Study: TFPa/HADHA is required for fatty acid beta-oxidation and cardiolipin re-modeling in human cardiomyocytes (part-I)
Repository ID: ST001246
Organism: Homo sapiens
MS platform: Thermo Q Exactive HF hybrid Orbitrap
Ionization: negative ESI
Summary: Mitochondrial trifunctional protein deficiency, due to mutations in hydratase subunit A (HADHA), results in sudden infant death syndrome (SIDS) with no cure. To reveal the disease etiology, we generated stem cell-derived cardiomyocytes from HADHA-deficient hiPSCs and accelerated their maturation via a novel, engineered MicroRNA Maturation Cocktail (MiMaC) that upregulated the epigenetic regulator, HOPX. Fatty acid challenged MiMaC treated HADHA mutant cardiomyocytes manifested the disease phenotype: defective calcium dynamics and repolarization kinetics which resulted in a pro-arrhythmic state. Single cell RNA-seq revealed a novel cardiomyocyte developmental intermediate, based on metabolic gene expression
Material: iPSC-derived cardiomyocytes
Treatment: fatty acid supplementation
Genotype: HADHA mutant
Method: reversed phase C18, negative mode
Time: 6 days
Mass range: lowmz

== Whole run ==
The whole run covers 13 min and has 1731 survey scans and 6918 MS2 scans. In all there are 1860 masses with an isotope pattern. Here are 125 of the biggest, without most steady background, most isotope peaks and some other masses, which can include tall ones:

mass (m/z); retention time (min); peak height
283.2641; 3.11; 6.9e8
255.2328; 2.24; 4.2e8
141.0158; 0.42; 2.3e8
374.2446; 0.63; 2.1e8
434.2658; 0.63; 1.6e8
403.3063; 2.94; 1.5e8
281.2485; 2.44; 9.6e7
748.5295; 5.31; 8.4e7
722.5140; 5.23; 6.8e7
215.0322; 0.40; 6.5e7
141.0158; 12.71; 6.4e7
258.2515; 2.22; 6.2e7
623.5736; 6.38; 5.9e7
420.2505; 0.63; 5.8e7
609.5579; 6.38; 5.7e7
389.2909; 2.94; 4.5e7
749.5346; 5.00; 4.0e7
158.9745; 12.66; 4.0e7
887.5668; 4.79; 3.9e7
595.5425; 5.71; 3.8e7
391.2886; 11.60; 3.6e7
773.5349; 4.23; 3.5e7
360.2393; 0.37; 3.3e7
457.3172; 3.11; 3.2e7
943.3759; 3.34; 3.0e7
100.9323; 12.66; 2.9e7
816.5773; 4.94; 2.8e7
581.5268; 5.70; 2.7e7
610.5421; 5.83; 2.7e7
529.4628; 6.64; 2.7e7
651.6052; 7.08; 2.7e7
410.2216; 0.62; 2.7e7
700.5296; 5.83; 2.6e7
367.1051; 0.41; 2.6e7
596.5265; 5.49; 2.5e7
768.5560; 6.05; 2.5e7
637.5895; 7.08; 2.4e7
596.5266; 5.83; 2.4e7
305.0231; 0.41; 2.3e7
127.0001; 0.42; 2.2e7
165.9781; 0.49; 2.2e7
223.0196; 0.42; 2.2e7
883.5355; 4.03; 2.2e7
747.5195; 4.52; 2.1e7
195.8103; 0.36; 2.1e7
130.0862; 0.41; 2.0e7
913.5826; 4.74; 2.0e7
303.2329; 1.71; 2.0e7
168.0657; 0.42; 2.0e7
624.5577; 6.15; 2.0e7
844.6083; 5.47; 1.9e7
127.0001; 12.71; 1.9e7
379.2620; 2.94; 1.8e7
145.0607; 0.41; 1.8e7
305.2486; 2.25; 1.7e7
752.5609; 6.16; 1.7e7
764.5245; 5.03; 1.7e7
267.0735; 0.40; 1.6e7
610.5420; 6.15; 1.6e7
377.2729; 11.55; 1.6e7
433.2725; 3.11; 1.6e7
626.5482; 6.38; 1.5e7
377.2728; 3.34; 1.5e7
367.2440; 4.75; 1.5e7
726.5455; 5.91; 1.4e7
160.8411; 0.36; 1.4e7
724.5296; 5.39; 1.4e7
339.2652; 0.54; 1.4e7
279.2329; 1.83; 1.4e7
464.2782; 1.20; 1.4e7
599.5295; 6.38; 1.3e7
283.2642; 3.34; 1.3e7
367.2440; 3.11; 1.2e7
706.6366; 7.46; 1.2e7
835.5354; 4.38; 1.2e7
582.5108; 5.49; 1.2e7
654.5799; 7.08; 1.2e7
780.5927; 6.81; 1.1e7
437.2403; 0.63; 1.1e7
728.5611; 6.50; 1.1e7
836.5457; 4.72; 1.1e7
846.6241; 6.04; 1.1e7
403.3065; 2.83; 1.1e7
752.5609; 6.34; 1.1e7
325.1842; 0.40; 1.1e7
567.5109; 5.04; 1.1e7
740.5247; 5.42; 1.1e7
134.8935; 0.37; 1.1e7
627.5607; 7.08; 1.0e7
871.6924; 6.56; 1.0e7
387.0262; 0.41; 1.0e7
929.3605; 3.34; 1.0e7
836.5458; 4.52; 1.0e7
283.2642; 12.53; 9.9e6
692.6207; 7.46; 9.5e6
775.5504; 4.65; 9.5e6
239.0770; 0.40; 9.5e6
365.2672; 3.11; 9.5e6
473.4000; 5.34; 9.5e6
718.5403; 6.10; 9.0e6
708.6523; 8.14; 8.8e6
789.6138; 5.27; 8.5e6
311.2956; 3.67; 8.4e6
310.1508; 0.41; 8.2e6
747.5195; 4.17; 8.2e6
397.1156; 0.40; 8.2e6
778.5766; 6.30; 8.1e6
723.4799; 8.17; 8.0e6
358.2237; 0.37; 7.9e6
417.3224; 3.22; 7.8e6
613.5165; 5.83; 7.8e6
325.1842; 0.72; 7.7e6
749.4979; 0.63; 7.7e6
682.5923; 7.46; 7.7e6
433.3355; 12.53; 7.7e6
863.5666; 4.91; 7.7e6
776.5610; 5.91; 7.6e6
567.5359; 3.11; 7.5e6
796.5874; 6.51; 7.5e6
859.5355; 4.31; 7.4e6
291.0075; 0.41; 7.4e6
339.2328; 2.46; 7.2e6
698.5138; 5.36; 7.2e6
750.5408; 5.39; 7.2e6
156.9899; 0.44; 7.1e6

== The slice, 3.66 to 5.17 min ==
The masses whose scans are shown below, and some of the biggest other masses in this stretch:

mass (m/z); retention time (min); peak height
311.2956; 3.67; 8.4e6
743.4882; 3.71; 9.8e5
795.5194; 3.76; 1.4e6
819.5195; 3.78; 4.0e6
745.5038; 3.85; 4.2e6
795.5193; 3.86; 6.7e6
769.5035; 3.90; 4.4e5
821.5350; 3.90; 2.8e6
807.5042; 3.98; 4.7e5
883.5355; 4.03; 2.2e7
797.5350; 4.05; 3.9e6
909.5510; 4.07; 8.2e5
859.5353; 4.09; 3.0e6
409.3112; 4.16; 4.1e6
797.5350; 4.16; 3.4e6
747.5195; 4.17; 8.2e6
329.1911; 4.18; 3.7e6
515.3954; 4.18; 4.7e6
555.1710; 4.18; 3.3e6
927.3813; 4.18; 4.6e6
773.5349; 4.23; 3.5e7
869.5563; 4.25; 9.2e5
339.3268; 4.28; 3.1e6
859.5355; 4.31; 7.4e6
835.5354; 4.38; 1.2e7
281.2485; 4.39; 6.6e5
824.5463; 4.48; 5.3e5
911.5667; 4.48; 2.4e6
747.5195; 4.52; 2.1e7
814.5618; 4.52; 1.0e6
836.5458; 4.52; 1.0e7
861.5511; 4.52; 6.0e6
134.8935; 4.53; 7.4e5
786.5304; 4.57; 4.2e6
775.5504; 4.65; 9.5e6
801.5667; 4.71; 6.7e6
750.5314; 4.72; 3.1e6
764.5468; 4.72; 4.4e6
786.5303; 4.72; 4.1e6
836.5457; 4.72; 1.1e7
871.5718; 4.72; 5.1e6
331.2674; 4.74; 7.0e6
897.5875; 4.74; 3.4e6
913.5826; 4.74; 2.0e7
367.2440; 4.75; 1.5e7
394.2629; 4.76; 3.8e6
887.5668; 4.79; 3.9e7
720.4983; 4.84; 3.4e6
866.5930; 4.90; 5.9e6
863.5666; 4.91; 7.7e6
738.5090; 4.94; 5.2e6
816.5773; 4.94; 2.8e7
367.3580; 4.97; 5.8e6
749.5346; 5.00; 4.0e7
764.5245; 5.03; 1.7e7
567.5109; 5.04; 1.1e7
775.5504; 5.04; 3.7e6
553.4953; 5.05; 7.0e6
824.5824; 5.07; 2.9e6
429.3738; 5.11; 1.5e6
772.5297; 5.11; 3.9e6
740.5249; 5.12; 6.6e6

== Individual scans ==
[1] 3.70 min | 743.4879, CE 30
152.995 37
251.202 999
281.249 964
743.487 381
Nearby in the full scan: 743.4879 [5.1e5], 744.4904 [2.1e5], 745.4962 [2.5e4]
Level 3: PG 16:2_18:1 | C40H73O10P | [M-H]-.
Annotated peaks: 251.202 C16H27O2-; 281.249 C18H33O2-; 743.487 precursor

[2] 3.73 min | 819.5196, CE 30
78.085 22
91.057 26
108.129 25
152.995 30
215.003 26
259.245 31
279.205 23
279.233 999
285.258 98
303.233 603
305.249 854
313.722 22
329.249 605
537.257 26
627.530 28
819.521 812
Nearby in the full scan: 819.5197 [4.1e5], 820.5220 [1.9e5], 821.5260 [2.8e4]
PG 40:7, C46H77O10P, [M-H]-; phosphatidylglycerol (or its isomer BMP) by its class-specific fragments.
Annotated peaks: 279.233 C18H31O2-; 285.258 C21H33-; 303.233 C20H31O2-; 305.249 C20H33O2-; 329.249 C22H33O2-; 819.521 precursor

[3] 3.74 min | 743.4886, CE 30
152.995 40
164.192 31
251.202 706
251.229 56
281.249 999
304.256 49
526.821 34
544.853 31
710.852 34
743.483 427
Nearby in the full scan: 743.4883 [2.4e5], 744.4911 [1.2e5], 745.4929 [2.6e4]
Lipid: PG 16:2_18:1 (C40H73O10P, [M-H]-).
Annotated peaks: 152.995 C3H6O5P-; 251.202 C16H27O2-; 281.249 C18H33O2-; 743.483 precursor

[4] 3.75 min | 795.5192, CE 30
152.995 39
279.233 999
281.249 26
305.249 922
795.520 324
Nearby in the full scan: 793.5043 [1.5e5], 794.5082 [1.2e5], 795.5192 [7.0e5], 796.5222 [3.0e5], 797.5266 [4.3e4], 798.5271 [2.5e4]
The fragments point to phosphatidylglycerol (or its isomer BMP): PG 18:2_20:3, C44H77O10P, [M-H]-. Double-bond positions are not determined.
Annotated peaks: 279.233 C18H31O2-; 305.249 C20H33O2-; 795.520 precursor

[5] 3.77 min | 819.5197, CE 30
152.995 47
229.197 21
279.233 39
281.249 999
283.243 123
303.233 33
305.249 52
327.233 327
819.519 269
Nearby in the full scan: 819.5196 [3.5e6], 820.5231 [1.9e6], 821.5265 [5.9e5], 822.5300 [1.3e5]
PG 18:1_22:6, C46H77O10P, [M-H]-; phosphatidylglycerol (or its isomer BMP) by its class-specific fragments.
Annotated peaks: 281.249 C18H33O2-; 283.243 C21H31-; 305.249 C20H33O2-; 327.233 C22H31O2-; 819.519 precursor

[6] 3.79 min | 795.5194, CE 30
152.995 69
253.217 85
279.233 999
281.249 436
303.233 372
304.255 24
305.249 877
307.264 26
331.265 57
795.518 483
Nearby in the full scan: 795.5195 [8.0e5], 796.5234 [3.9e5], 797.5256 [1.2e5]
[M-H]- of PG 38:5, C44H77O10P (rule-based lipid annotation). Only the total of carbons and double bonds is known.
Annotated peaks: 253.217 C16H29O2-; 279.233 C18H31O2-; 281.249 C18H33O2-; 303.233 C20H31O2-; 305.249 C20H33O2-; 331.265 C22H35O2-; 795.518 precursor

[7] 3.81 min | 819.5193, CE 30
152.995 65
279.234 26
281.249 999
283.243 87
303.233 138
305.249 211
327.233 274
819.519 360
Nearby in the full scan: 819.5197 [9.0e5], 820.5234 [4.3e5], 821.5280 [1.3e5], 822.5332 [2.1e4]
Level 3: PG 40:7 | C46H77O10P | [M-H]-.
Annotated peaks: 281.249 C18H33O2-; 283.243 C21H31-; 303.233 C20H31O2-; 305.249 C20H33O2-; 327.233 C22H31O2-; 819.519 precursor

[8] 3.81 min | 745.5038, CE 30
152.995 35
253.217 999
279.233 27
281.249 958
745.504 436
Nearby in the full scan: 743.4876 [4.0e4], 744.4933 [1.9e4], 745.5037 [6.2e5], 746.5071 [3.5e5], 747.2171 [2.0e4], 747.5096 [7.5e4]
The fragments point to phosphatidylglycerol (or its isomer BMP): PG 16:1_18:1, C40H75O10P, [M-H]-.
Annotated peaks: 253.217 C16H29O2-; 281.249 C18H33O2-; 745.504 precursor

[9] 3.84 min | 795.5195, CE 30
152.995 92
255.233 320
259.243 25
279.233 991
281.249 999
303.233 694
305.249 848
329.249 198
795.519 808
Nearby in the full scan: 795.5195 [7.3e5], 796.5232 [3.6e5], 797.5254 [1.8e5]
PG 38:5, C44H77O10P, [M-H]-; phosphatidylglycerol (or its isomer BMP) by its class-specific fragments.
Annotated peaks: 152.995 C3H6O5P-; 255.233 C16H31O2-; 279.233 C18H31O2-; 281.249 C18H33O2-; 303.233 C20H31O2-; 305.249 C20H33O2-; 329.249 C22H33O2-; 795.519 precursor

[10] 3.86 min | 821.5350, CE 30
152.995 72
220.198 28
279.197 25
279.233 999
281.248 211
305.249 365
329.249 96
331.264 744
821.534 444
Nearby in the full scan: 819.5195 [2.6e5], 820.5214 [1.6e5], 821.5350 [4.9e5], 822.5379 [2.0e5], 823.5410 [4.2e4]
[M-H]- of PG 40:6, C46H79O10P (rule-based lipid annotation).
Annotated peaks: 279.233 C18H31O2-; 281.248 C18H33O2-; 305.249 C20H33O2-; 329.249 C22H33O2-; 331.264 C22H35O2-; 821.534 precursor

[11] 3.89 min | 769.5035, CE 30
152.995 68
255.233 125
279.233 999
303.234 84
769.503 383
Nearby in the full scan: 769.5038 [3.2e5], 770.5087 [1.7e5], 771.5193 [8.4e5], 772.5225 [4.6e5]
The fragments point to phosphatidylglycerol (or its isomer BMP): PG 18:2_18:2, C42H75O10P, [M-H]-.
Annotated peaks: 152.995 C3H6O5P-; 255.233 C16H31O2-; 279.233 C18H31O2-; 303.234 C20H31O2-; 769.503 precursor

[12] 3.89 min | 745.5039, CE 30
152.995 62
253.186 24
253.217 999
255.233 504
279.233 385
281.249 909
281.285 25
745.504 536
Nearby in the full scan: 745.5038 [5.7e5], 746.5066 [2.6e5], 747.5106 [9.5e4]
Fragments are those of a phosphatidylglycerol (or its isomer BMP). Mass fits PG 34:2, C40H75O10P, as [M-H]-. Sum composition; the individual chains are not resolved.
Annotated peaks: 152.995 C3H6O5P-; 253.217 C16H29O2-; 255.233 C16H31O2-; 279.233 C18H31O2-; 281.249 C18H33O2-; 745.504 precursor

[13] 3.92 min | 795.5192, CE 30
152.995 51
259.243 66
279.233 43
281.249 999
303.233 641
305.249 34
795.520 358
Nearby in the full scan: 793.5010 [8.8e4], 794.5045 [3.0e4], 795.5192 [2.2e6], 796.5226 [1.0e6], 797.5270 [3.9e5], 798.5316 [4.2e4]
The fragments point to phosphatidylglycerol (or its isomer BMP): PG 18:1_20:4, C44H77O10P, [M-H]-. Double-bond positions are not determined.
Annotated peaks: 152.995 C3H6O5P-; 259.243 C19H31-; 279.233 C18H31O2-; 281.249 C18H33O2-; 303.233 C20H31O2-; 795.520 precursor

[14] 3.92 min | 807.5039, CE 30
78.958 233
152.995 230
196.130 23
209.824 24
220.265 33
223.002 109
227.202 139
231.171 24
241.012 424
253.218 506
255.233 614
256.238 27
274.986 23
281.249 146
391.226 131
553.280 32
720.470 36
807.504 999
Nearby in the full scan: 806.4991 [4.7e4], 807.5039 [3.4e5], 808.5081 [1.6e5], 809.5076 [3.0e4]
[M-H]- of PI 16:0_16:1, C41H77O13P (rule-based lipid annotation).
Annotated peaks: 152.995 C3H6O5P-; 223.002 C6H8O7P-; 227.202 C14H27O2-; 241.012 C6H10O8P-; 253.218 C16H29O2-; 255.233 C16H31O2-; 281.249 C18H33O2-; 391.226 C19H36O6P-; 807.504 precursor

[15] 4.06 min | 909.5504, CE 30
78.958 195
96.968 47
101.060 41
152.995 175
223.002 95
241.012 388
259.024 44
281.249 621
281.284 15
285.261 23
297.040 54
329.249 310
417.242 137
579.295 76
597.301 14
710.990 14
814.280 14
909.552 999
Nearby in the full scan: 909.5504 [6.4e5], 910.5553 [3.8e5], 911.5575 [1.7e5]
Fragments are those of a phosphatidylinositol. Mass fits PI 18:1_22:5, C49H83O13P, as [M-H]-. Chain lengths come from the fragments; sn-positions and double-bond positions are open.
Annotated peaks: 101.060 C5H9O2-; 152.995 C3H6O5P-; 223.002 C6H8O7P-; 241.012 C6H10O8P-; 281.249 C18H33O2-; 297.040 C16H9O6-; 329.249 C22H33O2-; 417.242 C28H33O3-; 579.295 C27H48O11P-; 909.552 precursor

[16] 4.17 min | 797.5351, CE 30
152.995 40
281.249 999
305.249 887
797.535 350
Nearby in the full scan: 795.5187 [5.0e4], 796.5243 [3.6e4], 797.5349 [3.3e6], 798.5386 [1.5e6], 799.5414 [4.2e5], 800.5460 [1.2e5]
Likely formula C44H79O10P ([M-H]-, ion C44H78O10P-). (p = 1.00).
Annotated peaks: 281.249 C18H33O2-; 305.249 C20H33O2-; 797.535 precursor

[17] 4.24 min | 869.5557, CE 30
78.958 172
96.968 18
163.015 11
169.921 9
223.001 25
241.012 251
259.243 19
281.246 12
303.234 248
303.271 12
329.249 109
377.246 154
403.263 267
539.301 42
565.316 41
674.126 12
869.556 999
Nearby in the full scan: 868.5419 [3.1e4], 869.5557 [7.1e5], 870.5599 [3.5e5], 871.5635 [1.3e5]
The ion is C47H82O12P-. (p = 1.00).
Annotated peaks: 223.001 C6H8O7P-; 241.012 C6H10O8P-; 259.243 C19H31-; 303.234 C20H31O2-; 329.249 C22H33O2-; 377.246 C19H38O5P-; 403.263 C21H40O5P-; 869.556 precursor

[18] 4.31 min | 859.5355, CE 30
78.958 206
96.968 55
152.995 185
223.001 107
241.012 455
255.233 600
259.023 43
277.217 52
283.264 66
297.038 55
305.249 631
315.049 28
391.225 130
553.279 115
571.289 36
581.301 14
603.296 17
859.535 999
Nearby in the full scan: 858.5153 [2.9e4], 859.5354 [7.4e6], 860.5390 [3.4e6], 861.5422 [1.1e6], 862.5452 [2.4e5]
Fragments are those of a phosphatidylinositol. Mass fits PI 16:0_20:3, C45H81O13P, as [M-H]-.
Annotated peaks: 152.995 C3H6O5P-; 223.001 C6H8O7P-; 241.012 C6H10O8P-; 255.233 C16H31O2-; 259.023 C6H12O9P-; 277.217 C18H29O2-; 283.264 C18H35O2-; 297.038 C9H14O9P-; 305.249 C20H33O2-; 315.049 C9H16O10P-; 391.225 C19H36O6P-; 553.279 C25H46O11P-; 571.289 C25H48O12P-; 859.535 precursor

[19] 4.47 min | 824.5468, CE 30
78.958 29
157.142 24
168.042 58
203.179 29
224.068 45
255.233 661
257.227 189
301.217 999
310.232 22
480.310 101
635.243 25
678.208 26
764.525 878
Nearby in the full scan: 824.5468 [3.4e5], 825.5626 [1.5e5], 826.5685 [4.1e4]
phosphatidylcholine; PC 16:0_20:5; C44H78NO8P; [M+HCOO]-. Double-bond positions are not determined.
Annotated peaks: 168.042 C4H11NO4P-; 224.068 C7H15NO5P-; 255.233 C16H31O2-; 257.227 C19H29-; 301.217 C20H29O2-; 480.310 C23H47NO7P-; 764.525 C43H75NO8P- (loss of C2H4O2)

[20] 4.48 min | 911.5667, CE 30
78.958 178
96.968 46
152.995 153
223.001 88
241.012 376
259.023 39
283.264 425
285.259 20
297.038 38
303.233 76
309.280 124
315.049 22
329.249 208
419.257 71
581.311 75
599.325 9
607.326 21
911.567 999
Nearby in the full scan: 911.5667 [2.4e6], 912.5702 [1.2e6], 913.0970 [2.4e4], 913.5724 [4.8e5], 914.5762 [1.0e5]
Lipid: PI 40:5 (C49H85O13P, [M-H]-).
Annotated peaks: 152.995 C3H6O5P-; 223.001 C6H8O7P-; 241.012 C6H10O8P-; 259.023 C6H12O9P-; 283.264 C18H35O2-; 285.259 C21H33-; 297.038 C9H14O9P-; 303.233 C20H31O2-; 309.280 C20H37O2-; 315.049 C9H16O10P-; 329.249 C22H33O2-; 419.257 C21H40O6P-; 607.326 C29H52O11P-; 911.567 precursor

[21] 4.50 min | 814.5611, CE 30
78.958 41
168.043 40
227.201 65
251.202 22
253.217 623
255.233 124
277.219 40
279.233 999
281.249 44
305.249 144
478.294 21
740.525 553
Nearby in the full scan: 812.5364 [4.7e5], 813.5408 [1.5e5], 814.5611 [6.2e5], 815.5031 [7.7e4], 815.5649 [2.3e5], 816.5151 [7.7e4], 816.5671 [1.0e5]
PC 16:1_18:2, C42H78NO8P, [M+CH3COO]-; phosphatidylcholine by its class-specific fragments.
Annotated peaks: 168.043 C4H11NO4P-; 227.201 C14H27O2-; 253.217 C16H29O2-; 255.233 C16H31O2-; 279.233 C18H31O2-; 281.249 C18H33O2-; 305.249 C20H33O2-; 740.525 C41H75NO8P- (loss of C3H6O2)

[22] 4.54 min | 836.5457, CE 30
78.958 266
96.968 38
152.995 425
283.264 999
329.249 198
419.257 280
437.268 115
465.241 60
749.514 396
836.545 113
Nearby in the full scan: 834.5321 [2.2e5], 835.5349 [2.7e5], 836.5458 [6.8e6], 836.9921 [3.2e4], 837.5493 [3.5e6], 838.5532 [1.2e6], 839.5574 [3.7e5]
Elutes with scan 21, and the two masses fit one molecule, C42H78NO8P, as [M+CH3COO]- there and [M-H+CH3COONa]- here. So this ion is probably C44H80NNaO10P-.
Annotated peaks: 283.264 C18H35O2-; 329.249 C22H33O2-; 465.241 C25H38O6P-; 749.514 C43H74O8P-; 836.545 precursor

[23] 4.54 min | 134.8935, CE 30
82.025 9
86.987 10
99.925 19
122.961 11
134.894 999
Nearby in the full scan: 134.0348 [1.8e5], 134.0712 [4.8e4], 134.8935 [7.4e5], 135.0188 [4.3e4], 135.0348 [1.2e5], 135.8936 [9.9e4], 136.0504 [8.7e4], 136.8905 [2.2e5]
Likely inorganic or metal-containing ion. (p = 0.65)

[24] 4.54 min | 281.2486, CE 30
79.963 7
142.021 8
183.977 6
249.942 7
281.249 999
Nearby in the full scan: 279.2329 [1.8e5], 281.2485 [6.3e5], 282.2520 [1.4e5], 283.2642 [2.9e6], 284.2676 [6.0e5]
The ion is C18H33O2-. Possibly formed in the source.

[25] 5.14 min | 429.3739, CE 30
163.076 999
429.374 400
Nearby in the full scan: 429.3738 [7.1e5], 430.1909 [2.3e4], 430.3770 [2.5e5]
Likely alpha-Tocopherol, Cc1c(C)c2c(c(C)c1O)CCC(C)(CCCC(C)CCCC(C)CCCC(C)C)O2 or a close isomer (C29H50O2, [M-H]-). A better scan would help confirm this. (p = 0.71).
Candidates for C29H50O2 [M-H]-, with the chance of each: alpha-Tocopherol, Cc1c(C)c2c(c(C)c1O)CCC(C)(CCCC(C)CCCC(C)CCCC(C)C)O2 0.39; Cc1c(C)c2c(c(C)c1O)CC(CCCC(C)CCCC(C)CCCC(C)C)C(C)O2 0.08; Cc1c(C)c2c(c(C)c1O)OCC(C)(CCCC(C)CCCC(C)CCCC(C)C)C2 0.05; 2-hexadecyl-2,5,7,8-tetramethyl-3,4-dihydrochromen-6-ol, CCCCCCCCCCCCCCCCC1(C)CCc2c(C)c(O)c(C)c(C)c2O1 0.05; Cc1c(C)c2c(c(C)c1O)CCC(C)(CCCC(C)CC(C)CCCCCC(C)C)O2 0.03; other 0.40
Annotated peaks: 163.076 C10H11O2-; 429.374 precursor

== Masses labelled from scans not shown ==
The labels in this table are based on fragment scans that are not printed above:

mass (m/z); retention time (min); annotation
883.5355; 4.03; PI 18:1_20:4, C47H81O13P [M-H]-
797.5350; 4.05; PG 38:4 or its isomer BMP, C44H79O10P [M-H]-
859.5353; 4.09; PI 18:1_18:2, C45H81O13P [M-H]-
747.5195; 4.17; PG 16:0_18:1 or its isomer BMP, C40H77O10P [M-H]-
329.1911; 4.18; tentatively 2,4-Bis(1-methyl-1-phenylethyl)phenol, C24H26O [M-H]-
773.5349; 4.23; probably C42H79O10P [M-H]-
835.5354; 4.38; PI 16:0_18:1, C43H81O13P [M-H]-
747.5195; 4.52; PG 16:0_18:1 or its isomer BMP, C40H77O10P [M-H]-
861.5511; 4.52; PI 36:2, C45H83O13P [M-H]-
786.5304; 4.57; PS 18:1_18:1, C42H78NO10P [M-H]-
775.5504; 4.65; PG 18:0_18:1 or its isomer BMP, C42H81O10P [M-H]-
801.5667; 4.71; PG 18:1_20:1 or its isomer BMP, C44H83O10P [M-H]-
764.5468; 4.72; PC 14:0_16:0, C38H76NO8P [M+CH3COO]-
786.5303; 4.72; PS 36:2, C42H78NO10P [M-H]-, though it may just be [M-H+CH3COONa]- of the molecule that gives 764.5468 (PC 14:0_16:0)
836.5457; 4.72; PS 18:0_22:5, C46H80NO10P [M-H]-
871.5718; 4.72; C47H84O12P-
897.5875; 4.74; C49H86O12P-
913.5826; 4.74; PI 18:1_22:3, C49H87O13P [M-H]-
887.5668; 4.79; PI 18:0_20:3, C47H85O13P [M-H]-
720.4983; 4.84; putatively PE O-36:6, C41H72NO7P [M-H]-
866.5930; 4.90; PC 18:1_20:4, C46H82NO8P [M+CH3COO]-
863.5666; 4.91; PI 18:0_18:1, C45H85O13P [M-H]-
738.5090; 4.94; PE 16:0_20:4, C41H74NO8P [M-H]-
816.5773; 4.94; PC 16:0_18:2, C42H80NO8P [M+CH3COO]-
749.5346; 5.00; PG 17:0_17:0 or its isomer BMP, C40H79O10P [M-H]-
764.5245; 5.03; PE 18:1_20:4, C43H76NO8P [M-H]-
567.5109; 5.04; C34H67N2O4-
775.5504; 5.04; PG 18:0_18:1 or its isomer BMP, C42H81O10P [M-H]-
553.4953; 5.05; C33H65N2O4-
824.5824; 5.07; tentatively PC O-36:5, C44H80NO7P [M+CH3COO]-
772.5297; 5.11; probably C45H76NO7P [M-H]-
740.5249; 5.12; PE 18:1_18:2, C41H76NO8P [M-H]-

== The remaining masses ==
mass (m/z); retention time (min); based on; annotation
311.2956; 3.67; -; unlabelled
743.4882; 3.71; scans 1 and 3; PG 16:2_18:1 or its isomer BMP, C40H73O10P [M-H]-
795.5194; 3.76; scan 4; PG 18:2_20:3 or its isomer BMP, C44H77O10P [M-H]-
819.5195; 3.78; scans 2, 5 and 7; PG 40:7 or its isomer BMP, C46H77O10P [M-H]-
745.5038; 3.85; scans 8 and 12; PG 16:1_18:1 or its isomer BMP, C40H75O10P [M-H]-
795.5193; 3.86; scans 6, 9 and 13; PG 38:5 or its isomer BMP, C44H77O10P [M-H]-
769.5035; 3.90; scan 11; PG 18:2_18:2 or its isomer BMP, C42H75O10P [M-H]-
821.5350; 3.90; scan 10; PG 40:6 or its isomer BMP, C46H79O10P [M-H]-
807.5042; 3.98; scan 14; PI 16:0_16:1, C41H77O13P [M-H]-
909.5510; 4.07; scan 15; PI 18:1_22:5, C49H83O13P [M-H]-
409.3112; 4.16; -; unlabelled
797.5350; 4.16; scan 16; probably C44H79O10P [M-H]-
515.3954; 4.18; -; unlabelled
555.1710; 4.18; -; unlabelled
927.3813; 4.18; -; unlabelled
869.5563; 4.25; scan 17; C47H82O12P-
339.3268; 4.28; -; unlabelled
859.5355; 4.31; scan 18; PI 16:0_20:3, C45H81O13P [M-H]-
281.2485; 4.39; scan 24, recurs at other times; probably C18H33O2- (perhaps background, or a peak's tail)
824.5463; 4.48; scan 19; PC 16:0_20:5, C44H78NO8P [M+HCOO]-
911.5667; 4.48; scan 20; PI 40:5, C49H85O13P [M-H]-
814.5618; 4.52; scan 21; PC 16:1_18:2, C42H78NO8P [M+CH3COO]-
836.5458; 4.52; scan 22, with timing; probably [M-H+CH3COONa]- of the molecule that gives 814.5618 (PC 16:1_18:2)
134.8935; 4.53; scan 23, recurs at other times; probably an inorganic or metal-containing ion (perhaps background, or a peak's tail)
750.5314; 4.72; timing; probably [M+HCOO]- of the molecule that gives 764.5468 (PC 14:0_16:0)
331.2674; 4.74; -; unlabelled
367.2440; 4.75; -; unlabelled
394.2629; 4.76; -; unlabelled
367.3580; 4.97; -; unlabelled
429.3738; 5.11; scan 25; likely alpha-Tocopherol or an isomer, C29H50O2 [M-H]-

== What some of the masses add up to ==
- At 4.52 min, 2 masses probably come from one molecule, PC 16:1_18:2 (C42H78NO8P): 814.5618 [M+CH3COO]- and 836.5458 [M-H+CH3COONa]-.
- At 4.72 min, 2 masses probably come from one molecule, PC 14:0_16:0 (C38H76NO8P): 764.5468 [M+CH3COO]- and 750.5314 [M+HCOO]-.